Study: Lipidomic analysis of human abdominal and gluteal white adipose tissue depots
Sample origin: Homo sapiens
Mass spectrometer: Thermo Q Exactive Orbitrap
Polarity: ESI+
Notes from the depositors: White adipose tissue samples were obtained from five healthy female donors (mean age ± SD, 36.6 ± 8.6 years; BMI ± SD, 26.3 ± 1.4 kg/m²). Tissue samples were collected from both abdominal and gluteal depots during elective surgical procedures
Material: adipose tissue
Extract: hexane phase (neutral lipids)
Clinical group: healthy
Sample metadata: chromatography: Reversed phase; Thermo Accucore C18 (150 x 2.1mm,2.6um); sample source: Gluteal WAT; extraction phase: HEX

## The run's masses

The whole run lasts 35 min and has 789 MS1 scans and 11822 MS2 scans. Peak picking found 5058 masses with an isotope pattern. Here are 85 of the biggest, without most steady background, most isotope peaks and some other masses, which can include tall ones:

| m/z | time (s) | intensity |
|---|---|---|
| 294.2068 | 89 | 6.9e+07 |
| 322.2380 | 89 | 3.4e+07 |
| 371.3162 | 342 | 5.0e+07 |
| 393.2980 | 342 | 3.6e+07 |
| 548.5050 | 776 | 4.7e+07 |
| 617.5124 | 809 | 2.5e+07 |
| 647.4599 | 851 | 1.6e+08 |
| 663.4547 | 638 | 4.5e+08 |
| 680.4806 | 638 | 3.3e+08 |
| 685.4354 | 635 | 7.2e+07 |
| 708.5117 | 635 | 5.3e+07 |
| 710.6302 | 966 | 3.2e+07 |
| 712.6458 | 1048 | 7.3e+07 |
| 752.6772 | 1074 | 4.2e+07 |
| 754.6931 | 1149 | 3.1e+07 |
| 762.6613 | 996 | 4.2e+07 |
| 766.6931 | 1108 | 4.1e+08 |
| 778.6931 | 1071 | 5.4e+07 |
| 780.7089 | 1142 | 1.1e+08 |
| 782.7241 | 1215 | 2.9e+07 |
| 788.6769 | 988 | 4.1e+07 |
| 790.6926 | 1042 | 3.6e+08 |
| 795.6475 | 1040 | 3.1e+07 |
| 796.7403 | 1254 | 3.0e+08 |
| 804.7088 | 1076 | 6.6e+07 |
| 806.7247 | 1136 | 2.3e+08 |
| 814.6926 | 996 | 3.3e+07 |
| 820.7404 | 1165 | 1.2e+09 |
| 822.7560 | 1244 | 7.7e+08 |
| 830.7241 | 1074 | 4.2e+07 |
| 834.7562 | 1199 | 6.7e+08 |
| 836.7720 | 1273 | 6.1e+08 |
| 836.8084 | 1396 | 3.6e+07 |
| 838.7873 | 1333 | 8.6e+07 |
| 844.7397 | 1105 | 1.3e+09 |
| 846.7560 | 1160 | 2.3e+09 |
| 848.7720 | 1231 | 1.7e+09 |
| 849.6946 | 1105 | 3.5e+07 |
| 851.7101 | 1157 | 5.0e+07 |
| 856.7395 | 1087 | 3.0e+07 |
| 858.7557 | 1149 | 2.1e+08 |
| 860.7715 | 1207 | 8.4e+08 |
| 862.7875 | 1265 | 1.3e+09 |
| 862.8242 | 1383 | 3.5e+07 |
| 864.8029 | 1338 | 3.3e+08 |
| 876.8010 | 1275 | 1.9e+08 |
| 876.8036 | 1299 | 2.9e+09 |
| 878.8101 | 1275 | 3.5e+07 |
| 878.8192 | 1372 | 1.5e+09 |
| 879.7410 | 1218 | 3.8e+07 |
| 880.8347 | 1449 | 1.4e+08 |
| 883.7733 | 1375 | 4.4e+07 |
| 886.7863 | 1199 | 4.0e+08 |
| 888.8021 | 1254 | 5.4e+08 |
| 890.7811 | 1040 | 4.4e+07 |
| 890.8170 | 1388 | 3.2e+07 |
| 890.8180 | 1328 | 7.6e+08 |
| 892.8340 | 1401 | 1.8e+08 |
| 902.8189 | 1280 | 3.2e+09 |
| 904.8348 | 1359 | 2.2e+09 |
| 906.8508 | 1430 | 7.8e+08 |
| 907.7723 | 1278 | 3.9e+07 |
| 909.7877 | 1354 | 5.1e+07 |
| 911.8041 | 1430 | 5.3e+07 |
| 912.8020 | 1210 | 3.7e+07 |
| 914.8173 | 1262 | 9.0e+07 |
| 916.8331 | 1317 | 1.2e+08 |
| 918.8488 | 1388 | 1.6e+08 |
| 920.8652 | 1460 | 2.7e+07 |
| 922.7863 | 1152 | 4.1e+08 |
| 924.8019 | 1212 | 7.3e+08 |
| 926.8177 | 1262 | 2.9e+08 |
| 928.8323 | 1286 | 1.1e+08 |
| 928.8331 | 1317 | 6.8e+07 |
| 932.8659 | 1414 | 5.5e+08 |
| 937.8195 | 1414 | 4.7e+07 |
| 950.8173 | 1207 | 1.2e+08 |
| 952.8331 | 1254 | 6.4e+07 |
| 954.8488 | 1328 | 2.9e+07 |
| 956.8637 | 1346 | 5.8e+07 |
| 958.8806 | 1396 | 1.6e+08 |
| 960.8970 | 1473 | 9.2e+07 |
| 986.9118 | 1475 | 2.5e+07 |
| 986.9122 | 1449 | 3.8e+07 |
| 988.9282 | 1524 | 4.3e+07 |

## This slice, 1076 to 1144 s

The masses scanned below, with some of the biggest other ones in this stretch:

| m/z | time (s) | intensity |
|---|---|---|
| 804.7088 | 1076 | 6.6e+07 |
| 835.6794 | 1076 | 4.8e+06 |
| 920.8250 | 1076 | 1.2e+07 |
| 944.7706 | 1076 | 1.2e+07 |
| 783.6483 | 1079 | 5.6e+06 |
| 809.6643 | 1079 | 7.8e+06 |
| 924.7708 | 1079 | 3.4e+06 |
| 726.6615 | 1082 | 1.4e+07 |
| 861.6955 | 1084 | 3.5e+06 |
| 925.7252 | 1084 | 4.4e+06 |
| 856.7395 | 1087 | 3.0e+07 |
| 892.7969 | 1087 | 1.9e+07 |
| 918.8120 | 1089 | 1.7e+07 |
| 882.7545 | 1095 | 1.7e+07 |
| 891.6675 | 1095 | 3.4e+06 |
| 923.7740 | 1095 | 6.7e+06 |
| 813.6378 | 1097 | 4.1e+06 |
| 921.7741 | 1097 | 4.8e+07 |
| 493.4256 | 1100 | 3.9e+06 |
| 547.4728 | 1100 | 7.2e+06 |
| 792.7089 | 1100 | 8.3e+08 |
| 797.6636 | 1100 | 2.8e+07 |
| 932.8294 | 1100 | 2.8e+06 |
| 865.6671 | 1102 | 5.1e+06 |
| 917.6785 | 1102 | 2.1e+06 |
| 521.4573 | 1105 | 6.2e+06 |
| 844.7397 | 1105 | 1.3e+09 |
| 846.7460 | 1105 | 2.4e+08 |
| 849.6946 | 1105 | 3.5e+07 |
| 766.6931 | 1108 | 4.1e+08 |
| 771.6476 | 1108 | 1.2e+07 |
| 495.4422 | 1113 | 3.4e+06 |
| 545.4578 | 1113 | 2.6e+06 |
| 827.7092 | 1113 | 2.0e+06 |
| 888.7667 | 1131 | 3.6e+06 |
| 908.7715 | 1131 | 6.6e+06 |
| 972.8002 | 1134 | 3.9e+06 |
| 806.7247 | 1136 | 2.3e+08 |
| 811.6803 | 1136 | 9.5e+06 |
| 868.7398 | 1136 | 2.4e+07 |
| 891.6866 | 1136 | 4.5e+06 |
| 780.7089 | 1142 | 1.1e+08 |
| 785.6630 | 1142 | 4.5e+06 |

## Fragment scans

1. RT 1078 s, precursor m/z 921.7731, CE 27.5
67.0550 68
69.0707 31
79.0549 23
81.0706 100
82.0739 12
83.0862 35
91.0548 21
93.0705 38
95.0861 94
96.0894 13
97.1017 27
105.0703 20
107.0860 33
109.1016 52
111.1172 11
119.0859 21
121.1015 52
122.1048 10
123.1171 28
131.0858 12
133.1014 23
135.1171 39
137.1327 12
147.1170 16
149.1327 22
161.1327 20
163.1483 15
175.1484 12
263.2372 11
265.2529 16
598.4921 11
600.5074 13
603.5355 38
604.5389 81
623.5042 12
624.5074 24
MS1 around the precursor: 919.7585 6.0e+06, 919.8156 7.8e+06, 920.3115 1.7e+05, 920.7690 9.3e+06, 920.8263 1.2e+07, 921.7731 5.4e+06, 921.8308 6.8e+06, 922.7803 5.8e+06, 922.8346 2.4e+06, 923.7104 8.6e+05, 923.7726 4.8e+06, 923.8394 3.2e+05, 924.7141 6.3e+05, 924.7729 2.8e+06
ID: Best ion formula, uncertain: C59H102NO6+. The spectrum may be mixed.

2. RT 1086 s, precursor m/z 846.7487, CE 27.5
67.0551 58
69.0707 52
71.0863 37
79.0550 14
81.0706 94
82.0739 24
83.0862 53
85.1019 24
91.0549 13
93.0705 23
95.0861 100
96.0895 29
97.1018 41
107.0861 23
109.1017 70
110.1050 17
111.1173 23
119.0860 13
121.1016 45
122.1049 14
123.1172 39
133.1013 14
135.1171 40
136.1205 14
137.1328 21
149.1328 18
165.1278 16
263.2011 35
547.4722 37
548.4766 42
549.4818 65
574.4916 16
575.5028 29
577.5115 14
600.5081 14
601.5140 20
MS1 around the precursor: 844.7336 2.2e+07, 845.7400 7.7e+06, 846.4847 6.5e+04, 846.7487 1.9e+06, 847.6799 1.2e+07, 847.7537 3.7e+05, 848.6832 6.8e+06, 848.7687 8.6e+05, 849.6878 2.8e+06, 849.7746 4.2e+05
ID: By mass alone: 165.1278 C11H17O+, 133.1013 C10H13+, 119.0860 C9H11+, 111.1173 C8H15+, 109.1017 C8H13+, 107.0861 C8H11+, 97.1018 C7H13+, 95.0861 C7H11+, 93.0705 C7H9+, 91.0549 C7H7+, 85.1019 C6H13+, 83.0862 C6H11+, 81.0706 C6H9+, 79.0550 C6H7+, 71.0863 C5H11+, 69.0707 C5H9+, 67.0551 C5H7+.

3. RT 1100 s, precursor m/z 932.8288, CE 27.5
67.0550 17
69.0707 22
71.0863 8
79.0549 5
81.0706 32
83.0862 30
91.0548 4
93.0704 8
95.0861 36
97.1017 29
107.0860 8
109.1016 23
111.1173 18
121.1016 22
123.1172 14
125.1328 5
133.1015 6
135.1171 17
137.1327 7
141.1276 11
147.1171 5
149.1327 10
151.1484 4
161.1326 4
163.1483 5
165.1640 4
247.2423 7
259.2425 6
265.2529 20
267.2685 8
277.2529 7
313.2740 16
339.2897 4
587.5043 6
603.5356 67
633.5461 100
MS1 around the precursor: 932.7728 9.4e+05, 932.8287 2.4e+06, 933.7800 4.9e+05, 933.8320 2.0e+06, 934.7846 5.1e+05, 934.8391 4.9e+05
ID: Best ion formula, uncertain: C58H110NO7+.
Assigned peaks:
67.0550 C5H7+
69.0707 C5H9+
71.0863 C5H11+
79.0549 C6H7+
81.0706 C6H9+
83.0862 C6H11+
93.0704 C7H9+
95.0861 C7H11+
97.1017 C7H13+
107.0860 C8H11+
109.1016 C8H13+
111.1173 C8H15+
125.1328 C9H17+
133.1015 C10H13+
141.1276 C9H17O+
147.1171 C11H15+
161.1326 C12H17+
163.1483 C12H19+
165.1640 C12H21+
247.2423 C18H31+
259.2425 C19H31+
265.2529 C18H33O+
587.5043 C38H67O4+
603.5356 C39H71O4+
633.5461 C40H73O5+

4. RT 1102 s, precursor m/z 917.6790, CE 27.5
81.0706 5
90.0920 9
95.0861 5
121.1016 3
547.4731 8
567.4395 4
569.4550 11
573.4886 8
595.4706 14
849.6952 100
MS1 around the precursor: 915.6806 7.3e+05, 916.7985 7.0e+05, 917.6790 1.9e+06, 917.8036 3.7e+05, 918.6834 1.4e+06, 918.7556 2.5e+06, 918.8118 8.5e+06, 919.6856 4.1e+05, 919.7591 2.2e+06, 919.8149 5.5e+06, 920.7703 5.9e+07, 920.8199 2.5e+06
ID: By mass alone: 95.0861 C7H11+, 90.0920 C4H12NO+.

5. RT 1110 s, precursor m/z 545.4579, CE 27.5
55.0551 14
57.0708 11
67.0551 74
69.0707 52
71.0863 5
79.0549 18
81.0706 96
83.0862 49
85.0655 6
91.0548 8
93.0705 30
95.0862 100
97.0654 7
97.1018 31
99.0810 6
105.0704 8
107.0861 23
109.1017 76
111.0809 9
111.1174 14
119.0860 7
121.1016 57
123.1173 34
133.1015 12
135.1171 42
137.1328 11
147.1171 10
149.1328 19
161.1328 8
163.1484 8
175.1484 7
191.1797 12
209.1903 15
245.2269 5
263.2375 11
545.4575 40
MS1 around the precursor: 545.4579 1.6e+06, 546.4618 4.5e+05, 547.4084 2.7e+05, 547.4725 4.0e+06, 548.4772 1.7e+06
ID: Best ion formula, uncertain: C35H61O4+.
Assigned peaks:
55.0551 C4H7+
57.0708 C4H9+
67.0551 C5H7+
69.0707 C5H9+
71.0863 C5H11+
79.0549 C6H7+
81.0706 C6H9+
83.0862 C6H11+
85.0655 C5H9O+
91.0548 C7H7+
93.0705 C7H9+
95.0862 C7H11+
97.0654 C6H9O+
97.1018 C7H13+
99.0810 C6H11O+
105.0704 C8H9+
107.0861 C8H11+
109.1017 C8H13+
111.0809 C7H11O+
111.1174 C8H15+
119.0860 C9H11+
133.1015 C10H13+
147.1171 C11H15+
161.1328 C12H17+
163.1484 C12H19+
175.1484 C13H19+
191.1797 C14H23+
209.1903 C14H25O+
245.2269 C18H29+
263.2375 C18H31O+
545.4575 C35H61O4+ (precursor)

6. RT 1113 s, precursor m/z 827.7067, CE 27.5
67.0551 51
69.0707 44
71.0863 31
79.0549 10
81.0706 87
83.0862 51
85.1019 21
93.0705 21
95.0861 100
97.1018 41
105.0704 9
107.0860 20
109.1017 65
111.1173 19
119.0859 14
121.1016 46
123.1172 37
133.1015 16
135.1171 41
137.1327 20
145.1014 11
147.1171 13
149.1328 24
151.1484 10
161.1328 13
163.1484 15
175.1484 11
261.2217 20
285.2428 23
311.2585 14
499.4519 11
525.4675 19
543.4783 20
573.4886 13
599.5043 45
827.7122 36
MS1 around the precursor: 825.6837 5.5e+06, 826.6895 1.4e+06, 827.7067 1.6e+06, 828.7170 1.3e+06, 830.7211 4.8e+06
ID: By mass alone: 163.1484 C12H19+, 161.1328 C12H17+, 151.1484 C11H19+, 147.1171 C11H15+, 145.1014 C11H13+, 133.1015 C10H13+, 119.0859 C9H11+, 111.1173 C8H15+, 109.1017 C8H13+, 107.0860 C8H11+, 105.0704 C8H9+, 97.1018 C7H13+, 95.0861 C7H11+, 93.0705 C7H9+, 85.1019 C6H13+, 83.0862 C6H11+, 81.0706 C6H9+, 79.0549 C6H7+, 71.0863 C5H11+, 69.0707 C5H9+, 67.0551 C5H7+.

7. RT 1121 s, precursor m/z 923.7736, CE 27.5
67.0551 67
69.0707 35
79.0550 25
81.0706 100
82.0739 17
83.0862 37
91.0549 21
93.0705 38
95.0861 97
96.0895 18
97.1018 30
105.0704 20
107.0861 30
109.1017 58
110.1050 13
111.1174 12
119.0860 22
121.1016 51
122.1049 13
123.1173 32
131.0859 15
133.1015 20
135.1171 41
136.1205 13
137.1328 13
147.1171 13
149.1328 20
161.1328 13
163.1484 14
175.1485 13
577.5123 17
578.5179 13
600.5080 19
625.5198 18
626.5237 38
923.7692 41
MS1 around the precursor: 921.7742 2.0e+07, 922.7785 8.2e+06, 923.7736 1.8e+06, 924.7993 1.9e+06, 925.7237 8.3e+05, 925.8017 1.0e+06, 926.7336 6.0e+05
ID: By mass alone: 163.1484 C12H19+, 161.1328 C12H17+, 147.1171 C11H15+, 133.1015 C10H13+, 131.0859 C10H11+, 119.0860 C9H11+, 111.1174 C8H15+, 109.1017 C8H13+, 107.0861 C8H11+, 105.0704 C8H9+, 97.1018 C7H13+, 95.0861 C7H11+, 93.0705 C7H9+, 91.0549 C7H7+, 83.0862 C6H11+, 81.0706 C6H9+, 79.0550 C6H7+, 69.0707 C5H9+, 67.0551 C5H7+.

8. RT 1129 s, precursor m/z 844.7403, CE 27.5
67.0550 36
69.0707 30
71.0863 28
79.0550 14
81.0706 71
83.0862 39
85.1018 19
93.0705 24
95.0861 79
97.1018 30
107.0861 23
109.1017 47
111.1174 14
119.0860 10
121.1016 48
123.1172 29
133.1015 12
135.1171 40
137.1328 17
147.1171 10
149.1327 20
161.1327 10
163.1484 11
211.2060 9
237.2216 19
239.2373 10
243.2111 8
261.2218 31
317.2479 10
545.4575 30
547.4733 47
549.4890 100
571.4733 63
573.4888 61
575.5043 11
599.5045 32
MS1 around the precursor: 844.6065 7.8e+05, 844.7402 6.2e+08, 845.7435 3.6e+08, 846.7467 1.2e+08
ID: [M+NH4]+ of TG 50:4, C53H94O6 (rule-based lipid annotation).
Assigned peaks:
67.0550 C5H7+
69.0707 C5H9+
71.0863 C5H11+
79.0550 C6H7+
81.0706 C6H9+
83.0862 C6H11+
85.1018 C6H13+
93.0705 C7H9+
95.0861 C7H11+
97.1018 C7H13+
107.0861 C8H11+
109.1017 C8H13+
111.1174 C8H15+
119.0860 C9H11+
133.1015 C10H13+
147.1171 C11H15+
161.1327 C12H17+
163.1484 C12H19+
211.2060 C14H27O+
237.2216 C16H29O+
239.2373 C16H31O+
243.2111 C18H27+
261.2218 C18H29O+
545.4575 C35H61O4+
547.4733 C35H63O4+
549.4890 C35H65O4+
571.4733 C37H63O4+
573.4888 C37H65O4+
575.5043 C37H67O4+
599.5045 C39H67O4+

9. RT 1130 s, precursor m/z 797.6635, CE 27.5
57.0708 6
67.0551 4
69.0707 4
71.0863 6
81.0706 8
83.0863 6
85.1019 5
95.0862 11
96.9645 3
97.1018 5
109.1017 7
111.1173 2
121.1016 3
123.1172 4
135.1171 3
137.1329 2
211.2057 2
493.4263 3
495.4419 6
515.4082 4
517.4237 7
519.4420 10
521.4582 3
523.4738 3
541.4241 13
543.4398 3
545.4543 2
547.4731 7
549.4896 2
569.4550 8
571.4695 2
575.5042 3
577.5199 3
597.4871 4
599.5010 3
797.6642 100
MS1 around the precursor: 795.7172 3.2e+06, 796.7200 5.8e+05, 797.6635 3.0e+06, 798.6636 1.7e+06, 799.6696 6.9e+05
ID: C49H90NaO6+; most likely C49H90O6 as [M+Na]+. No structure assigned. Likely class: Glycerolipids.
Assigned peaks:
57.0708 C4H9+
67.0551 C5H7+
69.0707 C5H9+
71.0863 C5H11+
81.0706 C6H9+
83.0863 C6H11+
85.1019 C6H13+
95.0862 C7H11+
97.1018 C7H13+
109.1017 C8H13+
111.1173 C8H15+
211.2057 C14H27O+
515.4082 C31H56NaO4+
517.4237 C31H58NaO4+
541.4241 C33H58NaO4+
543.4398 C33H60NaO4+
569.4550 C35H62NaO4+
597.4871 C37H66NaO4+
797.6642 C49H90NaO6+ (precursor)

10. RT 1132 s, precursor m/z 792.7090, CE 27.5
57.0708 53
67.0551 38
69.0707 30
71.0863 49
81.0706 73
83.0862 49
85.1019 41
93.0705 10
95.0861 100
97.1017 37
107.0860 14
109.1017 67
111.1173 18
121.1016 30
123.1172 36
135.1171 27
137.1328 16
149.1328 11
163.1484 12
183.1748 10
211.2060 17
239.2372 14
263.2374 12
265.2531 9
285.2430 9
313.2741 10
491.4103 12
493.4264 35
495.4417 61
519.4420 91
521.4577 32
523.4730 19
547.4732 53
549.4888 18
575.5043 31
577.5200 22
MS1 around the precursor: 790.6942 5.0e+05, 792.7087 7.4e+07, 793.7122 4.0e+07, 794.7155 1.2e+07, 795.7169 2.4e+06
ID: Comes out with scan 9, and the two masses fit one molecule, C49H90O6, as [M+Na]+ there and [M+NH4]+ here. Level 3: TG 46:2 | C49H90O6 | [M+NH4]+. Only the total of carbons and double bonds is known.
Assigned peaks:
57.0708 C4H9+
67.0551 C5H7+
69.0707 C5H9+
71.0863 C5H11+
81.0706 C6H9+
83.0862 C6H11+
85.1019 C6H13+
93.0705 C7H9+
95.0861 C7H11+
97.1017 C7H13+
107.0860 C8H11+
109.1017 C8H13+
111.1173 C8H15+
163.1484 C12H19+
183.1748 C12H23O+
211.2060 C14H27O+
239.2372 C16H31O+
263.2374 C18H31O+
265.2531 C18H33O+
285.2430 C17H33O3+
491.4103 C31H55O4+
493.4264 C31H57O4+
495.4417 C31H59O4+
519.4420 C33H59O4+
521.4577 C33H61O4+
523.4730 C33H63O4+
547.4732 C35H63O4+
549.4888 C35H65O4+
575.5043 C37H67O4+
577.5200 C37H69O4+

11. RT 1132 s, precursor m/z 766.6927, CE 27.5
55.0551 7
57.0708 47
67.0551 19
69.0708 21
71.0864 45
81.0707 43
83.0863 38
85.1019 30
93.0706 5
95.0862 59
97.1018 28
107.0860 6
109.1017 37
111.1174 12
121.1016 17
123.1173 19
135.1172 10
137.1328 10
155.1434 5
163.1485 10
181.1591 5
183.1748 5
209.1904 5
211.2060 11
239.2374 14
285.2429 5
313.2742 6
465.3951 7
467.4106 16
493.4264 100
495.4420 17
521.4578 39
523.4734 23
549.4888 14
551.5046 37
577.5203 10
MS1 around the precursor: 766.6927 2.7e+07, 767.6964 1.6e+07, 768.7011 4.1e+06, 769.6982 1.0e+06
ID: [M+NH4]+ of TG 44:1, C47H88O6 (rule-based lipid annotation).
Assigned peaks:
55.0551 C4H7+
57.0708 C4H9+
67.0551 C5H7+
69.0708 C5H9+
71.0864 C5H11+
81.0707 C6H9+
83.0863 C6H11+
85.1019 C6H13+
93.0706 C7H9+
95.0862 C7H11+
97.1018 C7H13+
107.0860 C8H11+
109.1017 C8H13+
111.1174 C8H15+
155.1434 C10H19O+
163.1485 C12H19+
181.1591 C12H21O+
183.1748 C12H23O+
209.1904 C14H25O+
211.2060 C14H27O+
239.2374 C16H31O+
285.2429 C17H33O3+
313.2742 C19H37O3+
465.3951 C29H53O4+
467.4106 C29H55O4+
493.4264 C31H57O4+
495.4420 C31H59O4+
521.4578 C33H61O4+
523.4734 C33H63O4+
549.4888 C35H65O4+
551.5046 C35H67O4+
577.5203 C37H69O4+

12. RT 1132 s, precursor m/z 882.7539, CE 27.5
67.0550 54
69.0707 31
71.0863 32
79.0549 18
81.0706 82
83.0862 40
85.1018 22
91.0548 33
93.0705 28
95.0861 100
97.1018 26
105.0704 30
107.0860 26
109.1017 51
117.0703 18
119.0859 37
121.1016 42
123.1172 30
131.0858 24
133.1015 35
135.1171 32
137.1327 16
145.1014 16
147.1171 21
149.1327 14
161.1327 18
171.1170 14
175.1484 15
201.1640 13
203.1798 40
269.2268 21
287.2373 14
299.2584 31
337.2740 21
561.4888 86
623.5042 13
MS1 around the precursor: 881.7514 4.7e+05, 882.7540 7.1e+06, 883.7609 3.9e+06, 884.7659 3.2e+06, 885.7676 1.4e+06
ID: Lipid: TG 53:6 (C56H96O6, [M+NH4]+).
Assigned peaks:
67.0550 C5H7+
69.0707 C5H9+
71.0863 C5H11+
79.0549 C6H7+
81.0706 C6H9+
83.0862 C6H11+
85.1018 C6H13+
91.0548 C7H7+
93.0705 C7H9+
95.0861 C7H11+
97.1018 C7H13+
105.0704 C8H9+
107.0860 C8H11+
109.1017 C8H13+
117.0703 C9H9+
119.0859 C9H11+
131.0858 C10H11+
133.1015 C10H13+
145.1014 C11H13+
147.1171 C11H15+
161.1327 C12H17+
171.1170 C13H15+
175.1484 C13H19+
201.1640 C15H21+
203.1798 C15H23+
269.2268 C20H29+
561.4888 C36H65O4+
623.5042 C41H67O4+

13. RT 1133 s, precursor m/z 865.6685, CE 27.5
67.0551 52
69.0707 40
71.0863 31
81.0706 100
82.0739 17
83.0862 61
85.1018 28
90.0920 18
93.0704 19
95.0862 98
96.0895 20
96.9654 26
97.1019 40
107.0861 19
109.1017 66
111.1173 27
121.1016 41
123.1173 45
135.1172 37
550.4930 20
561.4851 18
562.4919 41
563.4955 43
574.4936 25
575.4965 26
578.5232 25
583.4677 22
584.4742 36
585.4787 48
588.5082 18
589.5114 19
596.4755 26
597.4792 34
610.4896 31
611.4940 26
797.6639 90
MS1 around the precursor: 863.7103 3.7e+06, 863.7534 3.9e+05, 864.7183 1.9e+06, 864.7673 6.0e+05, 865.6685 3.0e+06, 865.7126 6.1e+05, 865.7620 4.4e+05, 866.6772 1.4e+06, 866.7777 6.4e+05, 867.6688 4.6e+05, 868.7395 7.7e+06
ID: Comes out with scan 8, and together they fit one molecule, C53H94O6, as [M+NH4]+ there and [M+K]+ here. That would make the ion C53H94KO6+.
Assigned peaks:
67.0551 C5H7+
69.0707 C5H9+
71.0863 C5H11+
81.0706 C6H9+
83.0862 C6H11+
85.1018 C6H13+
93.0704 C7H9+
95.0862 C7H11+
97.1019 C7H13+
107.0861 C8H11+
109.1017 C8H13+
111.1173 C8H15+
562.4919 C38H67K+•
575.4965 C39H68K+
578.5232 C39H71K+•
584.4742 C40H65K+•

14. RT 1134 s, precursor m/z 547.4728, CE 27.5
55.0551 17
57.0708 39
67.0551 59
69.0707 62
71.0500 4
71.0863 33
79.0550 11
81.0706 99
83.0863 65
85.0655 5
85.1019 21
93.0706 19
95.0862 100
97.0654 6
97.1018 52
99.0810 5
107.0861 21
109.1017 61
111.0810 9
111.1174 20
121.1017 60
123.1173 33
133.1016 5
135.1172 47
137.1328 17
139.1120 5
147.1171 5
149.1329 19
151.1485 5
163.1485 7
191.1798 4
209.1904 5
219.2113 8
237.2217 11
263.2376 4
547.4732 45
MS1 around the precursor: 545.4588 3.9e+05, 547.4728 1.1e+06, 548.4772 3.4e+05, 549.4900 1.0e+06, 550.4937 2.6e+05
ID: Elutes with scan 8, which has this ion among its fragments, so it may be a piece formed before the scan. From this scan alone: Composition C35H63O4+; not identified further. Likely class: Glycerolipids.
Assigned peaks:
55.0551 C4H7+
57.0708 C4H9+
67.0551 C5H7+
69.0707 C5H9+
71.0500 C4H7O+
71.0863 C5H11+
79.0550 C6H7+
81.0706 C6H9+
83.0863 C6H11+
85.0655 C5H9O+
85.1019 C6H13+
93.0706 C7H9+
95.0862 C7H11+
97.0654 C6H9O+
97.1018 C7H13+
99.0810 C6H11O+
107.0861 C8H11+
109.1017 C8H13+
111.0810 C7H11O+
111.1174 C8H15+
133.1016 C10H13+
139.1120 C9H15O+
147.1171 C11H15+
151.1485 C11H19+
163.1485 C12H19+
191.1798 C14H23+
209.1904 C14H25O+
219.2113 C16H27+
237.2217 C16H29O+
263.2376 C18H31O+
547.4732 C35H63O4+ (precursor)

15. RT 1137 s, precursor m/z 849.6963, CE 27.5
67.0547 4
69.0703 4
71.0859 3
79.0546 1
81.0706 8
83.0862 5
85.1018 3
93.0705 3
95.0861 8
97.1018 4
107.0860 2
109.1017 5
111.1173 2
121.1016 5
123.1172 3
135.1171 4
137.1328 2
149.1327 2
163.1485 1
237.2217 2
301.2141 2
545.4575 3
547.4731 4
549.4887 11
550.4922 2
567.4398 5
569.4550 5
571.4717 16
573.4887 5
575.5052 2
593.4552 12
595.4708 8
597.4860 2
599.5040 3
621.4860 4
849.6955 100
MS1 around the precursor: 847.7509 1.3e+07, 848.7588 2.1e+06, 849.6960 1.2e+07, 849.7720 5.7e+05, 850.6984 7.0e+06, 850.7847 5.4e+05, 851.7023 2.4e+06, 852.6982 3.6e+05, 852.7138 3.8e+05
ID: Appears at about the same time as scan 8, and together they fit one molecule, C53H94O6, as [M+NH4]+ there and [M+Na]+ here. That would make the ion C53H94NaO6+.
Assigned peaks:
67.0547 C5H7+
69.0703 C5H9+
71.0859 C5H11+
79.0546 C6H7+
81.0706 C6H9+
83.0862 C6H11+
85.1018 C6H13+
93.0705 C7H9+
95.0861 C7H11+
97.1018 C7H13+
107.0860 C8H11+
109.1017 C8H13+
111.1173 C8H15+
163.1485 C12H19+
237.2217 C16H29O+
567.4398 C35H60NaO4+
569.4550 C35H62NaO4+
571.4717 C35H64NaO4+
593.4552 C37H62NaO4+
595.4708 C37H64NaO4+
599.5040 C37H68NaO4+
849.6955 C53H94NaO6+ (precursor)

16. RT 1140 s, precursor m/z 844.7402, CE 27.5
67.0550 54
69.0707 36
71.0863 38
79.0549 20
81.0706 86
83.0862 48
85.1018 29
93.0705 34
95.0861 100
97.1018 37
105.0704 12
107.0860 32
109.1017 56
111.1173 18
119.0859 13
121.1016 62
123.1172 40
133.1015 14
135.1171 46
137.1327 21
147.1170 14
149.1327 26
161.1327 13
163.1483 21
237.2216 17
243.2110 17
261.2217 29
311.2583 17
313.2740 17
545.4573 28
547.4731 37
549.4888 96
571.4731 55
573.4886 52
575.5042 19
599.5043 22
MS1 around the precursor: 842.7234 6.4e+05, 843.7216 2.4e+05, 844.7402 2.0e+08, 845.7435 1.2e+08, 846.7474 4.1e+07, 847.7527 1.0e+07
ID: Level 3: TG 50:4 | C53H94O6 | [M+NH4]+.
Assigned peaks:
67.0550 C5H7+
69.0707 C5H9+
71.0863 C5H11+
79.0549 C6H7+
81.0706 C6H9+
83.0862 C6H11+
85.1018 C6H13+
93.0705 C7H9+
95.0861 C7H11+
97.1018 C7H13+
105.0704 C8H9+
107.0860 C8H11+
109.1017 C8H13+
111.1173 C8H15+
119.0859 C9H11+
133.1015 C10H13+
147.1170 C11H15+
161.1327 C12H17+
163.1483 C12H19+
237.2216 C16H29O+
243.2110 C18H27+
261.2217 C18H29O+
545.4573 C35H61O4+
547.4731 C35H63O4+
549.4888 C35H65O4+
571.4731 C37H63O4+
573.4886 C37H65O4+
575.5042 C37H67O4+
599.5043 C39H67O4+

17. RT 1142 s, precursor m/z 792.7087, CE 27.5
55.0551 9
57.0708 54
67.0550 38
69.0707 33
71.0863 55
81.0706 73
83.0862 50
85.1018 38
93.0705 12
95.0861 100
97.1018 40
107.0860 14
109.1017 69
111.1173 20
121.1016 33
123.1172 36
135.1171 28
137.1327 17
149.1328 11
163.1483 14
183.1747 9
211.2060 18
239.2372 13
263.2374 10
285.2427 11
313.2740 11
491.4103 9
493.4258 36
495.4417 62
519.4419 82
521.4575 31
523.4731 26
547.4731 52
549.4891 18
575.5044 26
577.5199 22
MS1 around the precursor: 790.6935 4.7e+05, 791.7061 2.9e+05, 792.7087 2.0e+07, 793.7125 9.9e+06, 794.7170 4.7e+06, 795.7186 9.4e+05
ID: This mass peaks at the same time as that of scan 9, and together they fit one molecule, C49H90O6, as [M+Na]+ there and [M+NH4]+ here. triacylglycerol; TG 46:2; C49H90O6; [M+NH4]+.
Assigned peaks:
55.0551 C4H7+
57.0708 C4H9+
67.0550 C5H7+
69.0707 C5H9+
71.0863 C5H11+
81.0706 C6H9+
83.0862 C6H11+
85.1018 C6H13+
93.0705 C7H9+
95.0861 C7H11+
97.1018 C7H13+
107.0860 C8H11+
109.1017 C8H13+
111.1173 C8H15+
163.1483 C12H19+
183.1747 C12H23O+
211.2060 C14H27O+
239.2372 C16H31O+
263.2374 C18H31O+
491.4103 C31H55O4+
493.4258 C31H57O4+
495.4417 C31H59O4+
519.4419 C33H59O4+
521.4575 C33H61O4+
523.4731 C33H63O4+
547.4731 C35H63O4+
549.4891 C35H65O4+
575.5044 C37H67O4+
577.5199 C37H69O4+

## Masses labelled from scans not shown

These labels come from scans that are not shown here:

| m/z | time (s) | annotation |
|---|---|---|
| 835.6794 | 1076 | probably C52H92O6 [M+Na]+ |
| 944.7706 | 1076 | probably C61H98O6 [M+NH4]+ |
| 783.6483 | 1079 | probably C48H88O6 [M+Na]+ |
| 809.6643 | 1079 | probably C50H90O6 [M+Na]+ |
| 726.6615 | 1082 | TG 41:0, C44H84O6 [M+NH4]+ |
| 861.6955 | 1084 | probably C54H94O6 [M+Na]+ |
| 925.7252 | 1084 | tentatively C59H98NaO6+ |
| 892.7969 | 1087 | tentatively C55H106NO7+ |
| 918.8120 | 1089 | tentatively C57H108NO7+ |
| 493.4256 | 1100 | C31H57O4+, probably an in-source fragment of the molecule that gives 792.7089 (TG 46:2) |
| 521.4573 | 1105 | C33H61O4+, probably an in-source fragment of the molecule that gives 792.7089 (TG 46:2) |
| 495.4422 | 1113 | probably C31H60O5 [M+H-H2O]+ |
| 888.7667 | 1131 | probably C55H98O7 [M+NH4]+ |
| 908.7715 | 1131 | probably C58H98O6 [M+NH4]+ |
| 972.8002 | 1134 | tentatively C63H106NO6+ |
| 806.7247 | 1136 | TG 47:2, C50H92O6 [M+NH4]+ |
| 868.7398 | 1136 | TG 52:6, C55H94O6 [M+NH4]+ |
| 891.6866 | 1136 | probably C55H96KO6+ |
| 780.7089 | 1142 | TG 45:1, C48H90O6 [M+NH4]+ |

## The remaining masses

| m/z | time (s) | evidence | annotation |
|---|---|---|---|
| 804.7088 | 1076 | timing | probably [M+NH4]+ of the molecule that gives 809.6643 (C50H90O6) |
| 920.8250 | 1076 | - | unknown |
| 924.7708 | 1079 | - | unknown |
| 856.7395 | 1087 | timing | probably [M+NH4]+ of the molecule that gives 861.6955 (C54H94O6) |
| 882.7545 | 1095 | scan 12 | TG 53:6, C56H96O6 [M+NH4]+ |
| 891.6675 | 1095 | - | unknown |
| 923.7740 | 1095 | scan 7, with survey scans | probably an isotope peak of 920.7707 |
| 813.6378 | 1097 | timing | probably [M+K]+ of the molecule that gives 792.7089 (TG 46:2) |
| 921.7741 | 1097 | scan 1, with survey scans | probably an isotope peak of 920.7707 |
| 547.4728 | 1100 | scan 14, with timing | C35H63O4+, probably an in-source fragment of the molecule that gives 844.7397 (TG 50:4) |
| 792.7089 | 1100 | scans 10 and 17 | TG 46:2, C49H90O6 [M+NH4]+ |
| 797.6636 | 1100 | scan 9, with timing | probably [M+Na]+ of the molecule that gives 792.7089 (TG 46:2) |
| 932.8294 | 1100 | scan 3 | tentatively C58H110NO7+ |
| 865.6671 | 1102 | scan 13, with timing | probably [M+K]+ of the molecule that gives 844.7397 (TG 50:4) |
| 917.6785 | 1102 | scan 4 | unknown |
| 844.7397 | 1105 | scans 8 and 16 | TG 50:4, C53H94O6 [M+NH4]+ |
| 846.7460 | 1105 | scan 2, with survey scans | probably an isotope peak of 844.7397 |
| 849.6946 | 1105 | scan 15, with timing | probably [M+Na]+ of the molecule that gives 844.7397 (TG 50:4) |
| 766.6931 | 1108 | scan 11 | TG 44:1, C47H88O6 [M+NH4]+ |
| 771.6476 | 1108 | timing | probably [M+Na]+ of the molecule that gives 766.6931 (TG 44:1) |
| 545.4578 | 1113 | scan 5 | tentatively C35H61O4+ |
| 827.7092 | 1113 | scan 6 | unknown |
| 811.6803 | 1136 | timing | probably [M+Na]+ of the molecule that gives 806.7247 (TG 47:2) |
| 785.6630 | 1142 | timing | probably [M+Na]+ of the molecule that gives 780.7089 (TG 45:1) |

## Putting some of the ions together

- At 1079 s, 2 masses probably come from one molecule, C50H90O6: 809.6643 [M+Na]+ and 804.7088 [M+NH4]+.
- At 1084 s, 2 masses probably come from one molecule, C54H94O6: 861.6955 [M+Na]+ and 856.7395 [M+NH4]+.
- At 1100 s, 5 masses probably come from one molecule, TG 46:2 (C49H90O6): 792.7089 [M+NH4]+, 797.6636 [M+Na]+, 813.6378 [M+K]+, 493.4256 fragment and 521.4573 fragment.
- At 1105 s, 4 masses probably come from one molecule, TG 50:4 (C53H94O6): 844.7397 [M+NH4]+, 849.6946 [M+Na]+, 865.6671 [M+K]+ and 547.4728 fragment.
- At 1108 s, 2 masses probably come from one molecule, TG 44:1 (C47H88O6): 766.6931 [M+NH4]+ and 771.6476 [M+Na]+.
- At 1136 s, 2 masses probably come from one molecule, TG 47:2 (C50H92O6): 806.7247 [M+NH4]+ and 811.6803 [M+Na]+.
- At 1142 s, 2 masses probably come from one molecule, TG 45:1 (C48H90O6): 780.7089 [M+NH4]+ and 785.6630 [M+Na]+.